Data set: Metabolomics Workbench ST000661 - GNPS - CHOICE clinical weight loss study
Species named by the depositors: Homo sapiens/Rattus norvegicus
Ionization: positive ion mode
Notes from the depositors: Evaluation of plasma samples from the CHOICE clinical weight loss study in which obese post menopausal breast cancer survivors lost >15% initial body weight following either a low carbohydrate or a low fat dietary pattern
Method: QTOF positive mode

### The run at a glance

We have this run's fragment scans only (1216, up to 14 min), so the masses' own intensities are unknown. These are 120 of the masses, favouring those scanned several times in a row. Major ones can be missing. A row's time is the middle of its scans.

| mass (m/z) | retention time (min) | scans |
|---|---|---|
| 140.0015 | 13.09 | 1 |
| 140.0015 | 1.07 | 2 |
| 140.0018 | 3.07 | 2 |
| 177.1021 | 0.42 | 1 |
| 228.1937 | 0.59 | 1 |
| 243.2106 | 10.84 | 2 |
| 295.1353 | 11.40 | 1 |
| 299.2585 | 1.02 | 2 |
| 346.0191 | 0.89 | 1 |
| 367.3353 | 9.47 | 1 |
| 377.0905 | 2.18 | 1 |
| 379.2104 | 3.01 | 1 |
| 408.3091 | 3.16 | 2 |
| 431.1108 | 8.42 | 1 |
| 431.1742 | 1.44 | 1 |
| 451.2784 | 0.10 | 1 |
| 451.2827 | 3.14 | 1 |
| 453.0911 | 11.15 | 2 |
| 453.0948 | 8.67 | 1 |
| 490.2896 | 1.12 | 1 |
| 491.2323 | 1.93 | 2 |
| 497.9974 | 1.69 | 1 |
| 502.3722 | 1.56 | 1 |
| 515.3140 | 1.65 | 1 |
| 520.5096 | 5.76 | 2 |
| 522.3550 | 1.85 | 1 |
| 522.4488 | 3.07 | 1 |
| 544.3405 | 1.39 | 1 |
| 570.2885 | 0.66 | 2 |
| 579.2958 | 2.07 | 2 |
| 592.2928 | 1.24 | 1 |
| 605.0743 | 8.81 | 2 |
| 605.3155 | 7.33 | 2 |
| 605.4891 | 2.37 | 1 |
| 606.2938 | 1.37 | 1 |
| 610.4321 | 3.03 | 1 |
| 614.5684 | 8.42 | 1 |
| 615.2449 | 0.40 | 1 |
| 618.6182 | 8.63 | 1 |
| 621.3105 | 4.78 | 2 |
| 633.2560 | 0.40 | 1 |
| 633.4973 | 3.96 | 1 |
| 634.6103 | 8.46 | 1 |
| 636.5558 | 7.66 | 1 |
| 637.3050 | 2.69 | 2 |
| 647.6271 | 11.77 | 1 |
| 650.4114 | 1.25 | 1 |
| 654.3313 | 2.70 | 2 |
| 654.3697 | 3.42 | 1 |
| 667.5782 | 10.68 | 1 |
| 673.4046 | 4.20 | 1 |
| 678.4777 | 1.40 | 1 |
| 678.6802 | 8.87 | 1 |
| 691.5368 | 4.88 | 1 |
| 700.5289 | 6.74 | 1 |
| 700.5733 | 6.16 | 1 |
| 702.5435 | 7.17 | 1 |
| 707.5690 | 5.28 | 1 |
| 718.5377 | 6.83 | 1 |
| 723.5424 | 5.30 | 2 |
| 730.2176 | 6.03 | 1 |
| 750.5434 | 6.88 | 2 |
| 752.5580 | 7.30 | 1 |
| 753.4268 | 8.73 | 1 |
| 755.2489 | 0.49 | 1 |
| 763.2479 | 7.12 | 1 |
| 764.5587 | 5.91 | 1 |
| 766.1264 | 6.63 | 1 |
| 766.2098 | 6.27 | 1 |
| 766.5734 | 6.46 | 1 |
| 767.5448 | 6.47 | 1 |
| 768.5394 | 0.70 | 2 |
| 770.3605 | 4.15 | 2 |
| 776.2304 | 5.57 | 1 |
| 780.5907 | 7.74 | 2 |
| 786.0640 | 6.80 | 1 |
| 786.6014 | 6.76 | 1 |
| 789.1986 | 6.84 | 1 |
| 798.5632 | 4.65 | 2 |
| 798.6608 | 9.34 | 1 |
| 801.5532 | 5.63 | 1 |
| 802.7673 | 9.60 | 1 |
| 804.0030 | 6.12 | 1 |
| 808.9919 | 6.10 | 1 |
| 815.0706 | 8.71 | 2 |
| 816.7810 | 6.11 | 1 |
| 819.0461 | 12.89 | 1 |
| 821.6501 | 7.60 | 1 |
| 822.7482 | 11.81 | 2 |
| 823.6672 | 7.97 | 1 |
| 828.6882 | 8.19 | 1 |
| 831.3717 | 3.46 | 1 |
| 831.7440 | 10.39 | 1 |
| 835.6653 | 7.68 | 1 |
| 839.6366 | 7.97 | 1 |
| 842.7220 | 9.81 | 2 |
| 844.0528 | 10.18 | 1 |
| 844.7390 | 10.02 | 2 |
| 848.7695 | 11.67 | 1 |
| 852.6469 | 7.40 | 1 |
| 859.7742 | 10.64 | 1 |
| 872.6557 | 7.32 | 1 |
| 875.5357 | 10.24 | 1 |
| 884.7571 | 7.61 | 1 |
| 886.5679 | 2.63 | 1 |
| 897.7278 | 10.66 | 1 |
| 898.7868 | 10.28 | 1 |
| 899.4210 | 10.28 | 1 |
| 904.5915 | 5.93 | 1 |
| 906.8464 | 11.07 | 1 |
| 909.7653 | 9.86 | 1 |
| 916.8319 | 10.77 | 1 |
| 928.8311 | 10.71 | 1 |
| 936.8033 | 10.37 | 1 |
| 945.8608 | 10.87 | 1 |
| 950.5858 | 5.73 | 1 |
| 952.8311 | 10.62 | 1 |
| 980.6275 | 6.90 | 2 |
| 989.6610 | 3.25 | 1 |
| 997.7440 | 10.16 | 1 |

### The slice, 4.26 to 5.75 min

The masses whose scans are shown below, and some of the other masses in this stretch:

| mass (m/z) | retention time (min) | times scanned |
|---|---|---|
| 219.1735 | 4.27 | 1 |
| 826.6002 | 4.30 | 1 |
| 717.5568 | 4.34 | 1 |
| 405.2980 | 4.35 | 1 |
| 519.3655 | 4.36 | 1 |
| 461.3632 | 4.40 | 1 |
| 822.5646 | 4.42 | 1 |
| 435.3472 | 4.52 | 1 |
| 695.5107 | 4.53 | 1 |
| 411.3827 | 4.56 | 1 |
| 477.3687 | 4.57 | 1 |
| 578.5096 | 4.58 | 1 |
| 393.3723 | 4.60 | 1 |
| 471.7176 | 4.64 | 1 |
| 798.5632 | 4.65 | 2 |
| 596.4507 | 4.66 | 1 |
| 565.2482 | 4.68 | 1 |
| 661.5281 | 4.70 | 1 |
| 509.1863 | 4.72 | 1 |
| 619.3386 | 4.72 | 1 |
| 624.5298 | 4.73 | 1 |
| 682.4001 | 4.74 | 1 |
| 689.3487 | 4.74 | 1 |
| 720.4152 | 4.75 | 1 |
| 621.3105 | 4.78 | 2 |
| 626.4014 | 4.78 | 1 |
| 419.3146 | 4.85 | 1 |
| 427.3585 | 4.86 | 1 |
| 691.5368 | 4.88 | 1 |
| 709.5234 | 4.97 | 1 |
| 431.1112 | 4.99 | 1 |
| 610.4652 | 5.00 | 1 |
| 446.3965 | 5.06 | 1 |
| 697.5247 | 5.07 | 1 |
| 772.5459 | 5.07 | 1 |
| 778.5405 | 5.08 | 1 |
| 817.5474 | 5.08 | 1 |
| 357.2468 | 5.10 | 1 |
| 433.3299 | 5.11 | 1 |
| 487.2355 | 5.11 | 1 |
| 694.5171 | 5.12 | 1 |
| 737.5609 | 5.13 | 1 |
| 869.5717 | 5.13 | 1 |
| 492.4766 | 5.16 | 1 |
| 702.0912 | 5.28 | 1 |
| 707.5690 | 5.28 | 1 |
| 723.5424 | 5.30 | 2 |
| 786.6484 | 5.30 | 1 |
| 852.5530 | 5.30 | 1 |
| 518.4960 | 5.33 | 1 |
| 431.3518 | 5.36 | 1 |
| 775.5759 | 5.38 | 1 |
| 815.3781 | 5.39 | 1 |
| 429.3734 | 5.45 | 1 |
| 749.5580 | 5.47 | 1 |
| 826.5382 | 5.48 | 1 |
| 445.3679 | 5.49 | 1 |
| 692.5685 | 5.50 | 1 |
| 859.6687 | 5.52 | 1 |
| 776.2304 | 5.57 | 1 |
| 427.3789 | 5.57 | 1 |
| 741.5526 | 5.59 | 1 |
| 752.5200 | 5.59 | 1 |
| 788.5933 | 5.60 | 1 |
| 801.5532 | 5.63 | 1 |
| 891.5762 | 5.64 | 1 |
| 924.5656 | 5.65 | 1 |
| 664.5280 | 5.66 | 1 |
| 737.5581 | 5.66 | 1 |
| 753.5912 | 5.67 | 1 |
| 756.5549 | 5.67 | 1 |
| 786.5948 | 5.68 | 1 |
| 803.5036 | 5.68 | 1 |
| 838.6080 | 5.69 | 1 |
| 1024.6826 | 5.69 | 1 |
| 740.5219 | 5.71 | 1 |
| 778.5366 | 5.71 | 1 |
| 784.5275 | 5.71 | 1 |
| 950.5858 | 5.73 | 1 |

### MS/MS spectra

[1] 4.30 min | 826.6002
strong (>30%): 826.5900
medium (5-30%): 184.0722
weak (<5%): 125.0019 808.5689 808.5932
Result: Tentative composition C46H85NO9P+. A better scan would help confirm this.

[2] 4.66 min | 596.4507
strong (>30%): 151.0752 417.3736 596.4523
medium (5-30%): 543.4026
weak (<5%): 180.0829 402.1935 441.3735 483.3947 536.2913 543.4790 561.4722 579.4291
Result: Likely formula C34H58O7 ([M+NH4]+, ion C34H62NO7+). Confidence 0.97. Class: Prenol lipids.
Structure candidates for C34H58O7 [M+NH4]+, most likely first:
Cc1c(OC2OC(CO)C(O)C(O)C2O)cc2c(c1C)OC(C)(CCCC(C)CCCC(C)CCCC(C)C)CC2 (in silico): 8%
Cc1c(C)c2c(c(C3OC(CO)C(O)C(O)C3O)c1O)CCC(C)(CCCC(C)CCCC(C)CCCC(C)C)O2: 5%
not listed: 87%
Fragment ions:
m/z 151.0752 C9H11O2+
m/z 417.3736 C28H49O2+
m/z 543.4026 C34H55O5+
m/z 596.4523 C34H62NO7+ (precursor)

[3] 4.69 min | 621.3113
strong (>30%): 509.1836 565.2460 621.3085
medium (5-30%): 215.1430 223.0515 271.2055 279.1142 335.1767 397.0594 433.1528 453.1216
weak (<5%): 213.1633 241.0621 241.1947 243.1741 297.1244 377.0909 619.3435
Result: Likely formula C33H50O7P2 ([M+H]+, ion C33H51O7P2+). Confidence 0.96. Class: Benzene and substituted derivatives.
Fragment ions:
m/z 213.1633 C16H21+
m/z 215.1430 C15H19O+
m/z 223.0515 C11H12O3P+
m/z 241.0621 C11H14O4P+
m/z 241.1947 C18H25+
m/z 243.1741 C17H23O+
m/z 271.2055 C19H27O+
m/z 297.1244 C15H22O4P+
m/z 377.0909 C15H23O7P2+
m/z 397.0594 C17H19O7P2+
m/z 433.1528 C19H31O7P2+
m/z 453.1216 C21H27O7P2+
m/z 509.1836 C25H35O7P2+
m/z 621.3085 C33H51O7P2+ (precursor)

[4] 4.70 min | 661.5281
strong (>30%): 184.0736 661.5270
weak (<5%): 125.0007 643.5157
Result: sphingomyelin; SM 31:1;O2; C36H73N2O6P; [M+H]+.
Fragment ions:
m/z 184.0736 C5H15NO4P+
m/z 661.5270 C36H74N2O6P+ (precursor)

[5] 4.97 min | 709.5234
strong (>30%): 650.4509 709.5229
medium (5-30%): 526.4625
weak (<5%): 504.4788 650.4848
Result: Likely formula C38H75N2O6P ([M+Na]+, ion C38H75N2NaO6P+). Confidence 0.92. Class: Sphingolipids.
Fragment ions:
m/z 650.4509 C35H66NNaO6P+
m/z 709.5229 C38H75N2NaO6P+ (precursor)

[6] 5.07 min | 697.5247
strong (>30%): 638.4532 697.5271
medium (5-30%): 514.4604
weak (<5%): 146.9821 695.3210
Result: [M+Na]+ of SM 32:1;O2, C37H75N2O6P. Confidence 0.96.
Fragment ions:
m/z 638.4532 C34H66NNaO6P+
m/z 697.5271 C37H75N2NaO6P+ (precursor)

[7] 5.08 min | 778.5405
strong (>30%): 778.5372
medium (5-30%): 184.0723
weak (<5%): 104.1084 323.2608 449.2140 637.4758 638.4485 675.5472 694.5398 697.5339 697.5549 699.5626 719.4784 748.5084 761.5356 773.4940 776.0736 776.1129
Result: PC 36:6, C44H76NO8P, [M+H]+; phosphatidylcholine by its class-specific fragments.
Fragment ions:
m/z 637.4758 C41H66O3P+
m/z 675.5472 C42H76O4P+
m/z 694.5398 C44H72NO5+
m/z 748.5084 C43H73O8P+•
m/z 778.5372 C44H77NO8P+ (precursor)

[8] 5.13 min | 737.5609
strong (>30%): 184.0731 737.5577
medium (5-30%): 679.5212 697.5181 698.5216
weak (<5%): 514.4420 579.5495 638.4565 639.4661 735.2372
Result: Likely the lipid SM 37:5;O2 (C42H77N2O6P, [M+H]+). Confidence 0.72.
Fragment ions:
m/z 184.0731 C5H15NO4P+
m/z 638.4565 C36H65NO6P+
m/z 639.4661 C39H64N2O3P+
m/z 679.5212 C39H72N2O5P+
m/z 737.5577 C42H78N2O6P+ (precursor)

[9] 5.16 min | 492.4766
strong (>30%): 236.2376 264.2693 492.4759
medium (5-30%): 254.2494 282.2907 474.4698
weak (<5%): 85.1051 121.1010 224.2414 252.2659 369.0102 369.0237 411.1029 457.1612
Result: Composition C32H62NO2+; not identified further. Confidence 1.00. Class: Sphingolipids.
Fragment ions:
m/z 121.1010 C9H13+
m/z 236.2376 C16H30N+
m/z 254.2494 C16H32NO+
m/z 264.2693 C18H34N+
m/z 474.4698 C32H60NO+
m/z 492.4759 C32H62NO2+ (precursor)

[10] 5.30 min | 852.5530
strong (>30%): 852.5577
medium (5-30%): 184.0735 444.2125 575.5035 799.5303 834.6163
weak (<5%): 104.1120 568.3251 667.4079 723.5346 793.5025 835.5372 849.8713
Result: Level 3: PC 42:11 | C50H78NO8P | [M+H]+.
Fragment ions:
m/z 184.0735 C5H15NO4P+
m/z 575.5035 C37H67O4+
m/z 799.5303 C47H76O8P+
m/z 852.5577 C50H79NO8P+ (precursor)

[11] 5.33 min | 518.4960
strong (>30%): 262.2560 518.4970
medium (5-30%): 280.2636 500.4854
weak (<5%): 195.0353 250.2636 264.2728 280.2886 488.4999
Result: Composition C34H64NO2+; not identified further. A better scan would help confirm this.

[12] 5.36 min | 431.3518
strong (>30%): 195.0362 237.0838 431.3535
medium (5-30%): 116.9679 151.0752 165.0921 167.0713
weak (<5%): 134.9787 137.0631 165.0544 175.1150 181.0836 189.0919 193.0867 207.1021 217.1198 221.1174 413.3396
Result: Composition C28H47O3+; not identified further. A better scan would help confirm this.

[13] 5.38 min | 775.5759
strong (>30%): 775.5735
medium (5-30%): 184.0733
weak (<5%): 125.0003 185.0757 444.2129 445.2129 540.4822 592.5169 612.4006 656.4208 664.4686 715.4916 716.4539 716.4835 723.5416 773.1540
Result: A weak lead: SM 40:7;O2, C45H79N2O6P, [M+H]+. Confidence 0.66.
Fragment ions:
m/z 184.0733 C5H15NO4P+
m/z 723.5416 C41H76N2O6P+
m/z 775.5735 C45H80N2O6P+ (precursor)

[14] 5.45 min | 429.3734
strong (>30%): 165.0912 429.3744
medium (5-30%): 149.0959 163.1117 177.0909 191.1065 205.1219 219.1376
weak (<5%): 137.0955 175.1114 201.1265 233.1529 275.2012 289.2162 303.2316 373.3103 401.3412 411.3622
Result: Composition C29H49O2+; not identified further. Confidence 0.99.
Fragment ions:
m/z 137.0955 C9H13O+
m/z 149.0959 C10H13O+
m/z 163.1117 C11H15O+
m/z 165.0912 C10H13O2+
m/z 175.1114 C12H15O+
m/z 177.0909 C11H13O2+
m/z 191.1065 C12H15O2+
m/z 205.1219 C13H17O2+
m/z 219.1376 C14H19O2+
m/z 233.1529 C15H21O2+
m/z 303.2316 C20H31O2+
m/z 401.3412 C27H45O2+
m/z 411.3622 C29H47O+
m/z 429.3744 C29H49O2+ (precursor)

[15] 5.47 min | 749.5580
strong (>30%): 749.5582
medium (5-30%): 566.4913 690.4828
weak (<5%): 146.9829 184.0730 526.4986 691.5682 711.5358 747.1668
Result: Likely formula C41H79N2O6P ([M+Na]+, ion C41H79N2NaO6P+). Confidence 0.99. Class: Sphingolipids.
Fragment ions:
m/z 690.4828 C38H70NNaO6P+
m/z 749.5582 C41H79N2NaO6P+ (precursor)

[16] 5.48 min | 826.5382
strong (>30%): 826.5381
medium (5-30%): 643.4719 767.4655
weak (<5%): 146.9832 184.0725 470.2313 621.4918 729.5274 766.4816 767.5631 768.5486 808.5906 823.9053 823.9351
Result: Likely formula C46H78NO8P ([M+Na]+, ion C46H78NNaO8P+). Confidence 0.98. Class: Glycerophospholipids.
Fragment ions:
m/z 767.4655 C43H69NaO8P+
m/z 826.5381 C46H78NNaO8P+ (precursor)

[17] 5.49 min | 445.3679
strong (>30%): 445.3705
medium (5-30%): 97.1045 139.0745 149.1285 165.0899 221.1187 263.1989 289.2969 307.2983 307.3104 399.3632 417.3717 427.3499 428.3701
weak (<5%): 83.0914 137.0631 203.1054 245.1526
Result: Tentative composition C29H49O3+.

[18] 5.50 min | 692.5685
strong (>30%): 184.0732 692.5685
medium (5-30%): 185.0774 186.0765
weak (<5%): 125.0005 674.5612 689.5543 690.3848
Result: Ranked ion formulas (unconfirmed): C37H79N3O6P+ 0.69. Top candidate: [M+H]+ of C37H78N3O6P. Assuming C37H79N3O6P+: fragments: 674.5612 C37H77N3O5P+, 184.0732 C5H15NO4P+. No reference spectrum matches.

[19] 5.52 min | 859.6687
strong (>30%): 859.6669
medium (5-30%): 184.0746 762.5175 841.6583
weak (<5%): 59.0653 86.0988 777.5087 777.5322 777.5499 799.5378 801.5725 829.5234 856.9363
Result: Tentative composition C51H92N2O6P+. A better scan would help confirm this.

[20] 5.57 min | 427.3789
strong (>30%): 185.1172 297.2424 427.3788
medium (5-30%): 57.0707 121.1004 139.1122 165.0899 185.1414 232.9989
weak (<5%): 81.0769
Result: Likely formula C26H50O4 ([M+H]+, ion C26H51O4+). Confidence 0.94. Class: Fatty Acyls.
Structure candidates for C26H50O4 [M+H]+, most likely first:
bis (2ethylhexyl) sebacate, CCCCC(CC)COC(=O)CCCCCCCCC(=O)OCC(CC)CCCC: 14%
Dioctyl sebacate, CCCCCCCCOC(=O)CCCCCCCCC(=O)OCCCCCCCC: 8%
not listed: 78%
Fragment ions:
m/z 57.0707 C4H9+
m/z 139.1122 C9H15O+
m/z 185.1172 C10H17O3+
m/z 297.2424 C18H33O3+
m/z 427.3788 C26H51O4+ (precursor)

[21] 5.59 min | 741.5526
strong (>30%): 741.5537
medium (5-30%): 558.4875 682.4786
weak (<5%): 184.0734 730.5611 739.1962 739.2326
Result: Likely formula C39H79N2O7P ([M+Na]+, ion C39H79N2NaO7P+). Confidence 0.96. Class: Sphingolipids.
Fragment ions:
m/z 682.4786 C36H70NNaO7P+
m/z 741.5537 C39H79N2NaO7P+ (precursor)

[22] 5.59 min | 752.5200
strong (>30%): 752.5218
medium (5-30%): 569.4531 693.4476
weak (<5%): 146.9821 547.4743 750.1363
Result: Likely formula C40H76NO8P ([M+Na]+, ion C40H76NNaO8P+). Confidence 0.98. Class: Glycerophospholipids.
Fragment ions:
m/z 146.9821 C2H5NaO4P+
m/z 547.4743 C35H63O4+
m/z 693.4476 C37H67NaO8P+
m/z 752.5218 C40H76NNaO8P+ (precursor)

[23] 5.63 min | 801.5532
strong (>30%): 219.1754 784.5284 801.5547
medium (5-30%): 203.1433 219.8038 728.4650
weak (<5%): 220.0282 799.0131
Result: Tentatively Irganox 3114, CC(C)(C)c1cc(Cn2c(=O)n(Cc3cc(C(C)(C)C)c(O)c(C(C)(C)C)c3)c(=O)n(Cc3cc(C(C)(C)C)c(O)c(C(C)(C)C)c3)c2=O)cc(C(C)(C)C)c1O (C48H69N3O6, [M+NH4]+). Confidence 0.66. Class: Benzene and substituted derivatives.
Structure candidates for C48H69N3O6 [M+NH4]+, most likely first:
Irganox 3114, CC(C)(C)c1cc(Cn2c(=O)n(Cc3cc(C(C)(C)C)c(O)c(C(C)(C)C)c3)c(=O)n(Cc3cc(C(C)(C)C)c(O)c(C(C)(C)C)c3)c2=O)cc(C(C)(C)C)c1O: 66%
not listed: 34%
Fragment ions:
m/z 203.1433 C14H19O+
m/z 219.1754 C15H23O+
m/z 728.4650 C44H62N3O6+
m/z 784.5284 C48H70N3O6+
m/z 801.5547 C48H73N4O6+ (precursor)

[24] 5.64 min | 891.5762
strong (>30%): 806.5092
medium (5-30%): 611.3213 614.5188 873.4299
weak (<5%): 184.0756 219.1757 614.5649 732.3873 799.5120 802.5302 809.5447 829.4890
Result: A weak lead: PI 37:4, C46H81O13P, [M+NH4]+. What was isolated is the M+1 isotope of that ion. Confidence 0.68.

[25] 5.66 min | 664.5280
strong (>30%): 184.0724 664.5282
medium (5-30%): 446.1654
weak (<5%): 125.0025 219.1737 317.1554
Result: ether phosphatidylcholine; PC O-28:0; C36H74NO7P; [M+H]+.
Fragment ions:
m/z 219.1737 C15H23O+
m/z 664.5282 C36H75NO7P+ (precursor)

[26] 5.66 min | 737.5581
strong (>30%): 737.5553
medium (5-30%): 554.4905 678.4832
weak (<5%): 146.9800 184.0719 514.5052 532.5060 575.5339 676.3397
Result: Likely formula C40H79N2O6P ([M+Na]+, ion C40H79N2NaO6P+). Confidence 0.99.
Fragment ions:
m/z 554.4905 C35H65NNaO2+
m/z 678.4832 C37H70NNaO6P+
m/z 737.5553 C40H79N2NaO6P+ (precursor)

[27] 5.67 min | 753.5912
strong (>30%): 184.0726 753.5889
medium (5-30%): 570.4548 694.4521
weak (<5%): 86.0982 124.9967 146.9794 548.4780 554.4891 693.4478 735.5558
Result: Tentative composition C43H82N2O6P+.

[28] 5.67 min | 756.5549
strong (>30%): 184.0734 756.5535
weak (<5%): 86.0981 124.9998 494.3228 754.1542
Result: Fragments are those of a phosphatidylcholine. Mass fits PC 34:3, C42H78NO8P, as [M+H]+.
Fragment ions:
m/z 124.9998 C2H6O4P+
m/z 184.0734 C5H15NO4P+
m/z 756.5535 C42H79NO8P+ (precursor)

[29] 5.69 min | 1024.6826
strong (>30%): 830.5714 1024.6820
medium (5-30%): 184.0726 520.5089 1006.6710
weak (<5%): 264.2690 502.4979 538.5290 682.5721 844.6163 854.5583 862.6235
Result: Composition C52H98NO18+; not identified further. A better scan would help confirm this.

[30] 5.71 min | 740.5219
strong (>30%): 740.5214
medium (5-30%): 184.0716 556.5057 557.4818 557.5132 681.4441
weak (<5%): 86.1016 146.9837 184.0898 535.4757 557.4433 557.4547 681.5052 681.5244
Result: Tentative composition C41H75NO8P+.
Fragment ions:
m/z 146.9837 C4H4O4P+
m/z 557.4547 C36H61O4+
m/z 557.5132 C34H69O5+
m/z 681.5244 C40H74O6P+
m/z 740.5214 C41H75NO8P+ (precursor)

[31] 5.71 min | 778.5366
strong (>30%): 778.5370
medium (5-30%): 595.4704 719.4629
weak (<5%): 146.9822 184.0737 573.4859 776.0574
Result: Comes out with scan 28, and the two masses fit one molecule, C42H78NO8P, as [M+H]+ there and [M+Na]+ here. That would make the ion C42H78NNaO8P+.
Fragment ions:
m/z 146.9822 C2H5NaO4P+
m/z 719.4629 C39H69NaO8P+
m/z 778.5370 C42H78NNaO8P+ (precursor)

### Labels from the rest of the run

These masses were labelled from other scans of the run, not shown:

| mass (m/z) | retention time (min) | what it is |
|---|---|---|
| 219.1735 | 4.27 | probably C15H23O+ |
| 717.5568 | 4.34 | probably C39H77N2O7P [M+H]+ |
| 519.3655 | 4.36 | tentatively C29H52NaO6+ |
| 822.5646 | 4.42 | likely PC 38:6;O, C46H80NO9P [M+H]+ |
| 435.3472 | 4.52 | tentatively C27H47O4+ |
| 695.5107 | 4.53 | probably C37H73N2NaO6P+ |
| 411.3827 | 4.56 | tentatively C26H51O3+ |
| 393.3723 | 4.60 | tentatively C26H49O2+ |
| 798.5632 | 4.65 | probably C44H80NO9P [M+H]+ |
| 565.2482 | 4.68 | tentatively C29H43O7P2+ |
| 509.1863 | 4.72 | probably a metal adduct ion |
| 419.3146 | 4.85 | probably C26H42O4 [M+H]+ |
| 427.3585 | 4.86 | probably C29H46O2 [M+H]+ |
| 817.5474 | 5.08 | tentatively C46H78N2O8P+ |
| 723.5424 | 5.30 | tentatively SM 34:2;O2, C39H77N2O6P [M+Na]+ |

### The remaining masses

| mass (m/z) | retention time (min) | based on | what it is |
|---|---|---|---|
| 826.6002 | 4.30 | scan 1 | tentatively C46H85NO9P+ |
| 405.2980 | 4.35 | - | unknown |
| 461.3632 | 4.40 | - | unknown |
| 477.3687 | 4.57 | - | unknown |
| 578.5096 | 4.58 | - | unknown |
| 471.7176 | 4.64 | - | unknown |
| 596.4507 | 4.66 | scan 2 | probably C34H58O7 [M+NH4]+ |
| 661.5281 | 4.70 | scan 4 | SM 31:1;O2, C36H73N2O6P [M+H]+ |
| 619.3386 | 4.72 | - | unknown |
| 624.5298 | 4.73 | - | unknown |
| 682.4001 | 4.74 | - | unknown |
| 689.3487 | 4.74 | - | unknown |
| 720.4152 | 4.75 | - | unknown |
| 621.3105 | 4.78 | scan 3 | probably C33H50O7P2 [M+H]+ |
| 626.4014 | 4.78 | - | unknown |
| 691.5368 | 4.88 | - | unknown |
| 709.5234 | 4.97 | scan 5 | probably C38H75N2O6P [M+Na]+ |
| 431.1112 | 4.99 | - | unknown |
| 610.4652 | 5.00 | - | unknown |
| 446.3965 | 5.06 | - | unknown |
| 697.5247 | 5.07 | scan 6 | SM 32:1;O2, C37H75N2O6P [M+Na]+ |
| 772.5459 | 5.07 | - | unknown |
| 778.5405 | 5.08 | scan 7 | PC 36:6, C44H76NO8P [M+H]+ |
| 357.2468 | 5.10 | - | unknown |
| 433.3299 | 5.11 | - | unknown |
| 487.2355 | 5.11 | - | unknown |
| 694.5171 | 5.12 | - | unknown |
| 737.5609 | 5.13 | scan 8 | likely SM 37:5;O2, C42H77N2O6P [M+H]+ |
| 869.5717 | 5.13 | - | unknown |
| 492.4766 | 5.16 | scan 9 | C32H62NO2+ |
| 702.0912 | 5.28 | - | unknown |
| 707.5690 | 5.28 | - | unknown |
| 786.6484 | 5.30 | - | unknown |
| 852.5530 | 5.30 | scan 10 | PC 42:11, C50H78NO8P [M+H]+ |
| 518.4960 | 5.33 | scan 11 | probably C34H64NO2+ |
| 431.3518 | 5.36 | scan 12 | probably C28H47O3+ |
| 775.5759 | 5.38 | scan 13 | tentatively SM 40:7;O2, C45H79N2O6P [M+H]+ |
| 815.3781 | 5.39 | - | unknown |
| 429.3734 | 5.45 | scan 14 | C29H49O2+ |
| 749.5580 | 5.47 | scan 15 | probably C41H79N2O6P [M+Na]+ |
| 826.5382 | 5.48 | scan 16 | probably C46H78NO8P [M+Na]+ |
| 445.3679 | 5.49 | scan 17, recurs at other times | tentatively C29H49O3+ (perhaps background, or a peak's tail) |
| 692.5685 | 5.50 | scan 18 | unknown |
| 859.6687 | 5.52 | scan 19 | tentatively C51H92N2O6P+ |
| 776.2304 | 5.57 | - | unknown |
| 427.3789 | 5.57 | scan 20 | probably C26H50O4 [M+H]+ |
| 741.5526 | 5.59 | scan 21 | probably C39H79N2O7P [M+Na]+ |
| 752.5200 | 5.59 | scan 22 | probably C40H76NO8P [M+Na]+ |
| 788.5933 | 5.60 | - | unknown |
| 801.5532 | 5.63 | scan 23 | tentatively Irganox 3114, C48H69N3O6 [M+NH4]+, usually a lab contaminant |
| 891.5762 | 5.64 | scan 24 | perhaps an isotope peak of C46H85NO13P+ |
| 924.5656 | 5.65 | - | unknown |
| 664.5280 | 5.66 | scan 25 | PC O-28:0, C36H74NO7P [M+H]+ |
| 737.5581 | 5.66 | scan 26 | probably C40H79N2O6P [M+Na]+ |
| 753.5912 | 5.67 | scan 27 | tentatively C43H82N2O6P+ |
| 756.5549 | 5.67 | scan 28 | PC 34:3, C42H78NO8P [M+H]+ |
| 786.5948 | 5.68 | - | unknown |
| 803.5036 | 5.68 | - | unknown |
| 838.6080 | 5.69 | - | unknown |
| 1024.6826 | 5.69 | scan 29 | probably C52H98NO18+ |
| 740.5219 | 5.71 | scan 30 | tentatively C41H75NO8P+ |
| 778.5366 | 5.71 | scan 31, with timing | probably [M+Na]+ of the molecule that gives 756.5549 (PC 34:3) |
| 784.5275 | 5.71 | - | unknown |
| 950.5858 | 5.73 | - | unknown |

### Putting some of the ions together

- At 5.67 min, 2 masses probably come from one molecule, PC 34:3 (C42H78NO8P): 756.5549 [M+H]+ and 778.5366 [M+Na]+.